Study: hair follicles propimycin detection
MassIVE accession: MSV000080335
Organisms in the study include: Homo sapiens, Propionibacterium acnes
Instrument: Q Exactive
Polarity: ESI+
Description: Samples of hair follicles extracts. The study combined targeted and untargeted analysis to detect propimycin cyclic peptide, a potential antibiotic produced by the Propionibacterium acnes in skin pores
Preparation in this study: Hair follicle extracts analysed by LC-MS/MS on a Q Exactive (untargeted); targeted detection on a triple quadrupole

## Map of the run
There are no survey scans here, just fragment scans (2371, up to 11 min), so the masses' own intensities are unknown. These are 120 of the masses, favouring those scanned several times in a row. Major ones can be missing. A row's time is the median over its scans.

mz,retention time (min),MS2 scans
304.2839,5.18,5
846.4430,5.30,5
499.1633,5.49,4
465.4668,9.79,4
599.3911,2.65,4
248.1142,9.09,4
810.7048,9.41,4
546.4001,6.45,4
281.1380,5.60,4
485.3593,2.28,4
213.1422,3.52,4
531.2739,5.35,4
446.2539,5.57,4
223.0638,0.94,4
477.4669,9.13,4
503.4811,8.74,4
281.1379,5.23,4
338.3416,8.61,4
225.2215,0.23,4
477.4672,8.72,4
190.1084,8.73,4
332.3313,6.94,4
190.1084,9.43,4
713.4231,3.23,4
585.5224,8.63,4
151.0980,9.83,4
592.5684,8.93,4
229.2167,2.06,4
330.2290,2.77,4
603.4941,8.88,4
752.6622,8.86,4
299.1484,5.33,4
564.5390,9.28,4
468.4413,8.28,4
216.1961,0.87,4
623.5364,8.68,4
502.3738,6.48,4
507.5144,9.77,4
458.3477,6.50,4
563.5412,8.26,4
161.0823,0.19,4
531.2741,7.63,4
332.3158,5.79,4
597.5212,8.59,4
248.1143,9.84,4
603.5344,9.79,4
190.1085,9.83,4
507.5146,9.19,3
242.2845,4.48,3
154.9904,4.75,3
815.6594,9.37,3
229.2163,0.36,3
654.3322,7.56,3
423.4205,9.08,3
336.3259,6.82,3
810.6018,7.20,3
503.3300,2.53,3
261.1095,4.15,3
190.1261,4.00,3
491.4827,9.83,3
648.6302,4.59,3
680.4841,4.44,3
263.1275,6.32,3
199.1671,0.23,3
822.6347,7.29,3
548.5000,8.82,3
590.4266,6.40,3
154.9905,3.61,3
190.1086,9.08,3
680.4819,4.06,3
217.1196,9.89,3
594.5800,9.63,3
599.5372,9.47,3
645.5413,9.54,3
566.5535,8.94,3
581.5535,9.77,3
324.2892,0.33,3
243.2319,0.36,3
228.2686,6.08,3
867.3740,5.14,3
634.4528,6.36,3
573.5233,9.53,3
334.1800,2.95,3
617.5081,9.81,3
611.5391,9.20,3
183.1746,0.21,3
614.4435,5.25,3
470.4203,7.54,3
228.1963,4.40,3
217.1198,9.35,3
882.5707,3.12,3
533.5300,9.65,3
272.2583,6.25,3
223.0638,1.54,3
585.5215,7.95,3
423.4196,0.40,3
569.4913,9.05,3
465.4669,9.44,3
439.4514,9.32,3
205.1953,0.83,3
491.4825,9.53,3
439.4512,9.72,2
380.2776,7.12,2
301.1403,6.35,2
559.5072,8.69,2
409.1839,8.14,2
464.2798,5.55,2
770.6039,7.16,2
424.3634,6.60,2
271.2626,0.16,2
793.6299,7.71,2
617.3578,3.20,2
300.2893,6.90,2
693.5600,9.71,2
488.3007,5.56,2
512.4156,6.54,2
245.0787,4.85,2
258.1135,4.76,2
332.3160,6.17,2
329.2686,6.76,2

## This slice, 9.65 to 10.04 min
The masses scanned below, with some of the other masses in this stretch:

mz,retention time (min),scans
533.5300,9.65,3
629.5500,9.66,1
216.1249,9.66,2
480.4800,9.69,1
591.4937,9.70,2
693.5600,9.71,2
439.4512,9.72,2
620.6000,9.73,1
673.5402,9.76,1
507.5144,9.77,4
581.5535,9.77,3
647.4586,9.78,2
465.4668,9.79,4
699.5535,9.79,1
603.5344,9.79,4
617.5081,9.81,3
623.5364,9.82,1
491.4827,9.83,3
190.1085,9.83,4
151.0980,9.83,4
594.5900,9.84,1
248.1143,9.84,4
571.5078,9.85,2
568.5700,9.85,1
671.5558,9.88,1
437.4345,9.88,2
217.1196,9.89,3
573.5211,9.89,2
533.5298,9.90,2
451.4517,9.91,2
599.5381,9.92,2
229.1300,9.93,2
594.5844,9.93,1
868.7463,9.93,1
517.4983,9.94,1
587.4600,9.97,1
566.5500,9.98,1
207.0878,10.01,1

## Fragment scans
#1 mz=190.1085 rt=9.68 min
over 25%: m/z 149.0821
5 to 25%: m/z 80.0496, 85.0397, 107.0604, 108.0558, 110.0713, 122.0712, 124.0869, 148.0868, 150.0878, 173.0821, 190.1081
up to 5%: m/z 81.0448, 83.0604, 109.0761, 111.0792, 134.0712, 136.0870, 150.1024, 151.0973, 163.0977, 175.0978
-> Composition C9H12N5+; not identified further.
Peak formulas, by exact mass: 190.1081: precursor; 173.0821: C9H9N4+ loss of NH3; 163.0977: C8H11N4+ loss of HCN; 149.0821: C7H9N4+ loss of C2H3N; 148.0868: C8H10N3+ loss of CH2N2; 124.0869: C6H10N3+ loss of C3H2N2; 122.0712: C6H8N3+ loss of C3H4N2; 110.0713: C5H8N3+ loss of C4H4N2; 109.0761: C6H9N2+ loss of C3H3N3; 108.0558: C5H6N3+ loss of C4H6N2; 107.0604: C6H7N2+ loss of C3H5N3; 80.0496: C5H6N+

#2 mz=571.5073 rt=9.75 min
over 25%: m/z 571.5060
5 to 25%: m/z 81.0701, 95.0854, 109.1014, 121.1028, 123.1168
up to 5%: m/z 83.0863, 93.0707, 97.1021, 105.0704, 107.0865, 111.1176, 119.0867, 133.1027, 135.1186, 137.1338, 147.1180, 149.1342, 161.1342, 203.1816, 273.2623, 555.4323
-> Ranked ion formulas (unconfirmed): C38H67O3+ 0.59. If right, neutral C38H66O3, [M+H]+. Assuming C38H67O3+: fragment formulas: 111.1176 C8H15+, 109.1014 C8H13+, 107.0865 C8H11+, 105.0704 C8H9+, 97.1021 C7H13+, 95.0854 C7H11+, 93.0707 C7H9+, 83.0863 C6H11+, 81.0701 C6H9+. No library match.

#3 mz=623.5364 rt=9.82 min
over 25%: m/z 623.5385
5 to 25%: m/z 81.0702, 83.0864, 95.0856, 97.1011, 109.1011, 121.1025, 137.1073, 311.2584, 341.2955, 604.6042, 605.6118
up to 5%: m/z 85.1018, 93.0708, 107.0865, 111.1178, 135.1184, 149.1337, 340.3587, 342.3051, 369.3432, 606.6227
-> Tentative composition C37H71N2O5+. Another ion of the same compound would help confirm this.
Peak formulas, by exact mass: 623.5385: precursor; 342.3051: C23H38N2+•; 341.2955: C23H37N2+; 340.3587: C22H46NO+; 311.2584: C19H35O3+; 137.1073: C8H13N2+; 111.1178: C8H15+; 109.1011: C8H13+; 107.0865: C8H11+; 97.1011: C7H13+; 95.0856: C7H11+; 93.0708: C7H9+; 85.1018: C6H13+; 83.0864: C6H11+; 81.0702: C6H9+

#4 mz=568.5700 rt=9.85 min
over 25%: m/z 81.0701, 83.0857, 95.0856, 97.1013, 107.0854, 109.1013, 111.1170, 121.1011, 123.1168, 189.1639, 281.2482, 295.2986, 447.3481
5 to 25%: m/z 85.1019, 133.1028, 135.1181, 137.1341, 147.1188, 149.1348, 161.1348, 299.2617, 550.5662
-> Small ions: 111.1170 C8H15+, 109.1013 C8H13+, 107.0854 C8H11+, 97.1013 C7H13+, 95.0856 C7H11+, 85.1019 C6H13+, 83.0857 C6H11+, 81.0701 C6H9+. Ranked ion formulas (unconfirmed): C36H74NO3+ 0.27. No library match.

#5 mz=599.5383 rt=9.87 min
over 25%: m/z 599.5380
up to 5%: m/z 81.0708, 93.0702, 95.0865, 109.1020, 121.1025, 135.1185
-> Tentative composition C35H71N2O5+. Another ion of the same compound would help confirm this.
Peak formulas, by exact mass: 599.5380: precursor; 109.1020: C8H13+; 95.0865: C7H11+; 93.0702: C7H9+; 81.0708: C6H9+

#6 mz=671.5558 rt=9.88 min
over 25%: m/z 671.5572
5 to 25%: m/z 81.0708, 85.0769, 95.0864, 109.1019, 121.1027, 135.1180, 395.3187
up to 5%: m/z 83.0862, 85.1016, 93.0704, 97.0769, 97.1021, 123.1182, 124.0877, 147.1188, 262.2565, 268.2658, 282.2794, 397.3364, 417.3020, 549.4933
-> Small ions: 109.1019 C8H13+, 97.1021 C7H13+, 97.0769 C5H9N2+, 95.0864 C7H11+, 93.0704 C7H9+, 85.1016 C6H13+, 85.0769 C4H9N2+, 83.0862 C6H11+, 81.0708 C6H9+. No confident formula. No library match.

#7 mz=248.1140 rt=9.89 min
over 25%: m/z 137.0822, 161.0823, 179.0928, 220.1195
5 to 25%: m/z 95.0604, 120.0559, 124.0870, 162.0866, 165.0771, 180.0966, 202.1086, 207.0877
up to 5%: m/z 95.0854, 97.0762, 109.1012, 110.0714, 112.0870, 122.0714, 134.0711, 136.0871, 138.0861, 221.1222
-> Tentative composition C11H14N5O2+.
Peak formulas, by exact mass: 220.1195: C10H14N5O+ loss of CO; 207.0877: C9H11N4O2+ loss of C2H3N; 202.1086: C10H12N5+ loss of CH2O2; 179.0928: C8H11N4O+ loss of C3H3NO; 165.0771: C7H9N4O+ loss of C4H5NO; 161.0823: C8H9N4+ loss of C3H5NO2; 137.0822: C6H9N4+; 124.0870: C6H10N3+; 120.0559: C6H6N3+; 110.0714: C5H8N3+; 95.0604: C5H7N2+

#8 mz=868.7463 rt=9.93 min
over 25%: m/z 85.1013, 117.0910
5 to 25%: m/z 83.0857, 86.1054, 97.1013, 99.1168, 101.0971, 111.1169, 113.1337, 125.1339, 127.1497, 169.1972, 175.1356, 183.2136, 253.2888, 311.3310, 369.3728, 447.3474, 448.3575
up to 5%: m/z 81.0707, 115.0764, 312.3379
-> Ion C48H102NO11+, likely [M+NH4]+ of C48H98O11; structure open.
Peak formulas, by exact mass: 448.3575: C31H46NO+; 447.3474: C28H47O4+; 369.3728: C24H49O2+; 311.3310: C21H43O+; 253.2888: C18H37+; 117.0910: C6H13O2+; 111.1169: C8H15+; 101.0971: C6H13O+; 99.1168: C7H15+; 97.1013: C7H13+; 85.1013: C6H13+; 83.0857: C6H11+; 81.0707: C6H9+
Ranked candidates for C48H98O11 [M+NH4]+: CCCCCCCCCCCCCCCCCCOCC(C)OCC(C)OCC(C)OCC(C)OCC(C)OCC(C)OCC(C)OCC(C)OCC(C)OCC(C)O (in silico) (0.18); something else (0.82)

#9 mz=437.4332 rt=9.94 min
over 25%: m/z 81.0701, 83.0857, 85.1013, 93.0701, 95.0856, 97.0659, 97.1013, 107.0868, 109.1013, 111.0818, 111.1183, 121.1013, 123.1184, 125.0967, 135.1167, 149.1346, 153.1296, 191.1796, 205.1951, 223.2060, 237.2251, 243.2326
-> Small ions: 125.0967 C8H13O+, 109.1013 C8H13+, 97.1013 C7H13+, 95.0856 C7H11+, 93.0701 C7H9+, 85.1013 C6H13+, 83.0857 C6H11+, 81.0701 C6H9+. Ranked ion formulas (unconfirmed): C29H57O2+ 0.13. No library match.

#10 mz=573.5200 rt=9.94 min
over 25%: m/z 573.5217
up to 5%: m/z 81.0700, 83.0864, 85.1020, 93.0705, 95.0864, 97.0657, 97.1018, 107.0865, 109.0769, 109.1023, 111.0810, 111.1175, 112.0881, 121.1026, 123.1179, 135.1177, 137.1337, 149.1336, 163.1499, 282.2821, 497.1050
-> Small ions: 111.1175 C8H15+, 111.0810 C7H11O+, 109.0769 C6H9N2+, 107.0865 C8H11+, 97.1018 C7H13+, 97.0657 C6H9O+, 95.0864 C7H11+, 93.0705 C7H9+, 85.1020 C6H13+, 83.0864 C6H11+, 81.0700 C6H9+. No confident formula. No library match.

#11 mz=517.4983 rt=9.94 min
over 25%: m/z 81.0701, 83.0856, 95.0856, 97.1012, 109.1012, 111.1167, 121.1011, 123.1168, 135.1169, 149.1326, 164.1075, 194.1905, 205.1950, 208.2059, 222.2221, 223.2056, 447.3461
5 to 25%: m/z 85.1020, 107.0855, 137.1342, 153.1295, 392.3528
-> Small ions: 164.1075 C10H14NO+, 149.1326 C11H17+, 111.1167 C8H15+, 109.1012 C8H13+, 107.0855 C8H11+, 97.1012 C7H13+, 95.0856 C7H11+, 85.1020 C6H13+, 83.0856 C6H11+, 81.0701 C6H9+. Ranked ion formulas (unconfirmed): C35H65O2+ 0.27. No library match.

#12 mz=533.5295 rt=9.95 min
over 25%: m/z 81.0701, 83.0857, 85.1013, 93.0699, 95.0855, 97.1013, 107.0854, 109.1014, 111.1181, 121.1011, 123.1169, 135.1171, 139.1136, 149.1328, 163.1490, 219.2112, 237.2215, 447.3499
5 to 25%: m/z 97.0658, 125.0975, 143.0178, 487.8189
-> Ion C36H69O2+, likely [M+H]+ of C36H68O2; structure open.
Peak formulas, by exact mass: 237.2215: C16H29O+; 219.2112: C16H27+; 163.1490: C12H19+; 149.1328: C11H17+; 109.1014: C8H13+; 107.0854: C8H11+; 97.1013: C7H13+; 97.0658: C6H9O+; 95.0855: C7H11+; 93.0699: C7H9+; 85.1013: C6H13+; 83.0857: C6H11+; 81.0701: C6H9+
Ranked candidates for C36H68O2 [M+H]+: [(Z)-icos-8-enyl] (Z)-hexadec-6-enoate, CCCCCCCCCC=CCCCCC(=O)OCCCCCCCC=CCCCCCCCCCCC (0.44); something else (0.56)

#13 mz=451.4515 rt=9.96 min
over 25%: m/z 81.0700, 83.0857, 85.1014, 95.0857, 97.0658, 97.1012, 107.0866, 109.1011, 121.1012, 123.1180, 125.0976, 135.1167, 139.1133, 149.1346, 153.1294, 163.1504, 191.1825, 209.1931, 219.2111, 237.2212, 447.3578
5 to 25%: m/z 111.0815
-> Tentative composition C30H59O2+.
Peak formulas, by exact mass: 237.2212: C16H29O+; 219.2111: C16H27+; 109.1011: C8H13+; 97.1012: C7H13+; 97.0658: C6H9O+; 95.0857: C7H11+; 85.1014: C6H13+; 83.0857: C6H11+; 81.0700: C6H9+

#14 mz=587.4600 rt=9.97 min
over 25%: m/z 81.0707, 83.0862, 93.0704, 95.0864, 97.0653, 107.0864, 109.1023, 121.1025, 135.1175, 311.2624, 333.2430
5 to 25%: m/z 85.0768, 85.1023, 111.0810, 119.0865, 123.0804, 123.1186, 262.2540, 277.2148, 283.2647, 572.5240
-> Small ions: 119.0865 C9H11+, 111.0810 C7H11O+, 107.0864 C8H11+, 97.0653 C6H9O+, 95.0864 C7H11+, 93.0704 C7H9+, 85.0768 C4H9N2+, 83.0862 C6H11+, 81.0707 C6H9+. No confident formula. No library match.

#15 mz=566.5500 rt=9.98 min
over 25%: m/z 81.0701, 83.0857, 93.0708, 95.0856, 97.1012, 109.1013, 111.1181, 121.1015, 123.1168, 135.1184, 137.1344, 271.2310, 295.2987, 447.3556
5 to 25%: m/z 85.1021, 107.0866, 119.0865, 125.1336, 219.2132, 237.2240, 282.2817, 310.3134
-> Tentative composition C36H72NO3+. This scan alone may not settle the call.
Peak formulas, by exact mass: 295.2987: C20H39O+; 125.1336: C9H17+; 119.0865: C9H11+; 109.1013: C8H13+; 107.0866: C8H11+; 97.1012: C7H13+; 95.0856: C7H11+; 93.0708: C7H9+; 85.1021: C6H13+; 83.0857: C6H11+; 81.0701: C6H9+

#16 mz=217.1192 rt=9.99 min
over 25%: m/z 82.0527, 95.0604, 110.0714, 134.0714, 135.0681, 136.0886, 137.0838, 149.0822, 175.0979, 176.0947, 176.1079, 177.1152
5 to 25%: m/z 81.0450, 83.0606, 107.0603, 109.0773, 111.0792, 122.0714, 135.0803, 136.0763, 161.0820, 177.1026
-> Small ions: 95.0604 C5H7N2+, 83.0606 C4H7N2+, 81.0450 C4H5N2+. No confident formula. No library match.

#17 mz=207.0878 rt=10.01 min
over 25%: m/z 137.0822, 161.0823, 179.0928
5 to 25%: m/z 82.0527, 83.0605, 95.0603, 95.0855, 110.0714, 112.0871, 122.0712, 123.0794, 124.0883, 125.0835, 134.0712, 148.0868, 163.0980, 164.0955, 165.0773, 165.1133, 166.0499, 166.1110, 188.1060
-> Tentative composition C9H11N4O2+.
Peak formulas, by exact mass: 179.0928: C8H11N4O+ loss of CO; 165.0773: C7H9N4O+ loss of C2H2O; 163.0980: C8H11N4+ loss of CO2; 161.0823: C8H9N4+ loss of CH2O2; 148.0868: C8H10N3+ loss of CHNO2; 137.0822: C6H9N4+ loss of C3H2O2; 134.0712: C7H8N3+ loss of C2H3NO2; 123.0794: C6H9N3+•; 122.0712: C6H8N3+ loss of C3H3NO2; 110.0714: C5H8N3+ loss of C4H3NO2; 95.0855: C7H11+; 95.0603: C5H7N2+; 83.0605: C4H7N2+

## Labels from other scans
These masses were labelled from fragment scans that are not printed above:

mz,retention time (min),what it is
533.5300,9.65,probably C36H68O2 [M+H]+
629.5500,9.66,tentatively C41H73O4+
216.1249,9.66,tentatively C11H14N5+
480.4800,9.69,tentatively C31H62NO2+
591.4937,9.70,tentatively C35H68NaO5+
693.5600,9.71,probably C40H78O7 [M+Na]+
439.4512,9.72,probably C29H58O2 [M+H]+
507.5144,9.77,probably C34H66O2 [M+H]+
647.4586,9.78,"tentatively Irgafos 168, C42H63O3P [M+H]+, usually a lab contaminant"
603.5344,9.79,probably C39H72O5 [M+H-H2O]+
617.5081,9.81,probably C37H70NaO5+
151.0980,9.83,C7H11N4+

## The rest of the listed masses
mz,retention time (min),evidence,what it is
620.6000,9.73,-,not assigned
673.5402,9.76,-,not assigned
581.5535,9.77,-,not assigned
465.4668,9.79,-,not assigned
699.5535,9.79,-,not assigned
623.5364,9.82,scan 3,tentatively C37H71N2O5+
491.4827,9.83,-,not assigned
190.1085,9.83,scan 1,C9H12N5+
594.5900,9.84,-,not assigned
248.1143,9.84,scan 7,tentatively C11H14N5O2+
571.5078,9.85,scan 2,not assigned
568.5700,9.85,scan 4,not assigned
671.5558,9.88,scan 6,not assigned
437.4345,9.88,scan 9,not assigned
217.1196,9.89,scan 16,not assigned
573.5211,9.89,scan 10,not assigned
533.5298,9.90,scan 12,probably C36H68O2 [M+H]+
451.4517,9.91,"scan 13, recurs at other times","tentatively C30H59O2+ (perhaps background, or a peak's tail)"
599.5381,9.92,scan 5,tentatively C35H71N2O5+
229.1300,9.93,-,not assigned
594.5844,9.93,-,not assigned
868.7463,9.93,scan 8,probably C48H98O11 [M+NH4]+
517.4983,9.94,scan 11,not assigned
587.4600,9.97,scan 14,not assigned
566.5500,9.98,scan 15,tentatively C36H72NO3+
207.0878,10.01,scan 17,tentatively C9H11N4O2+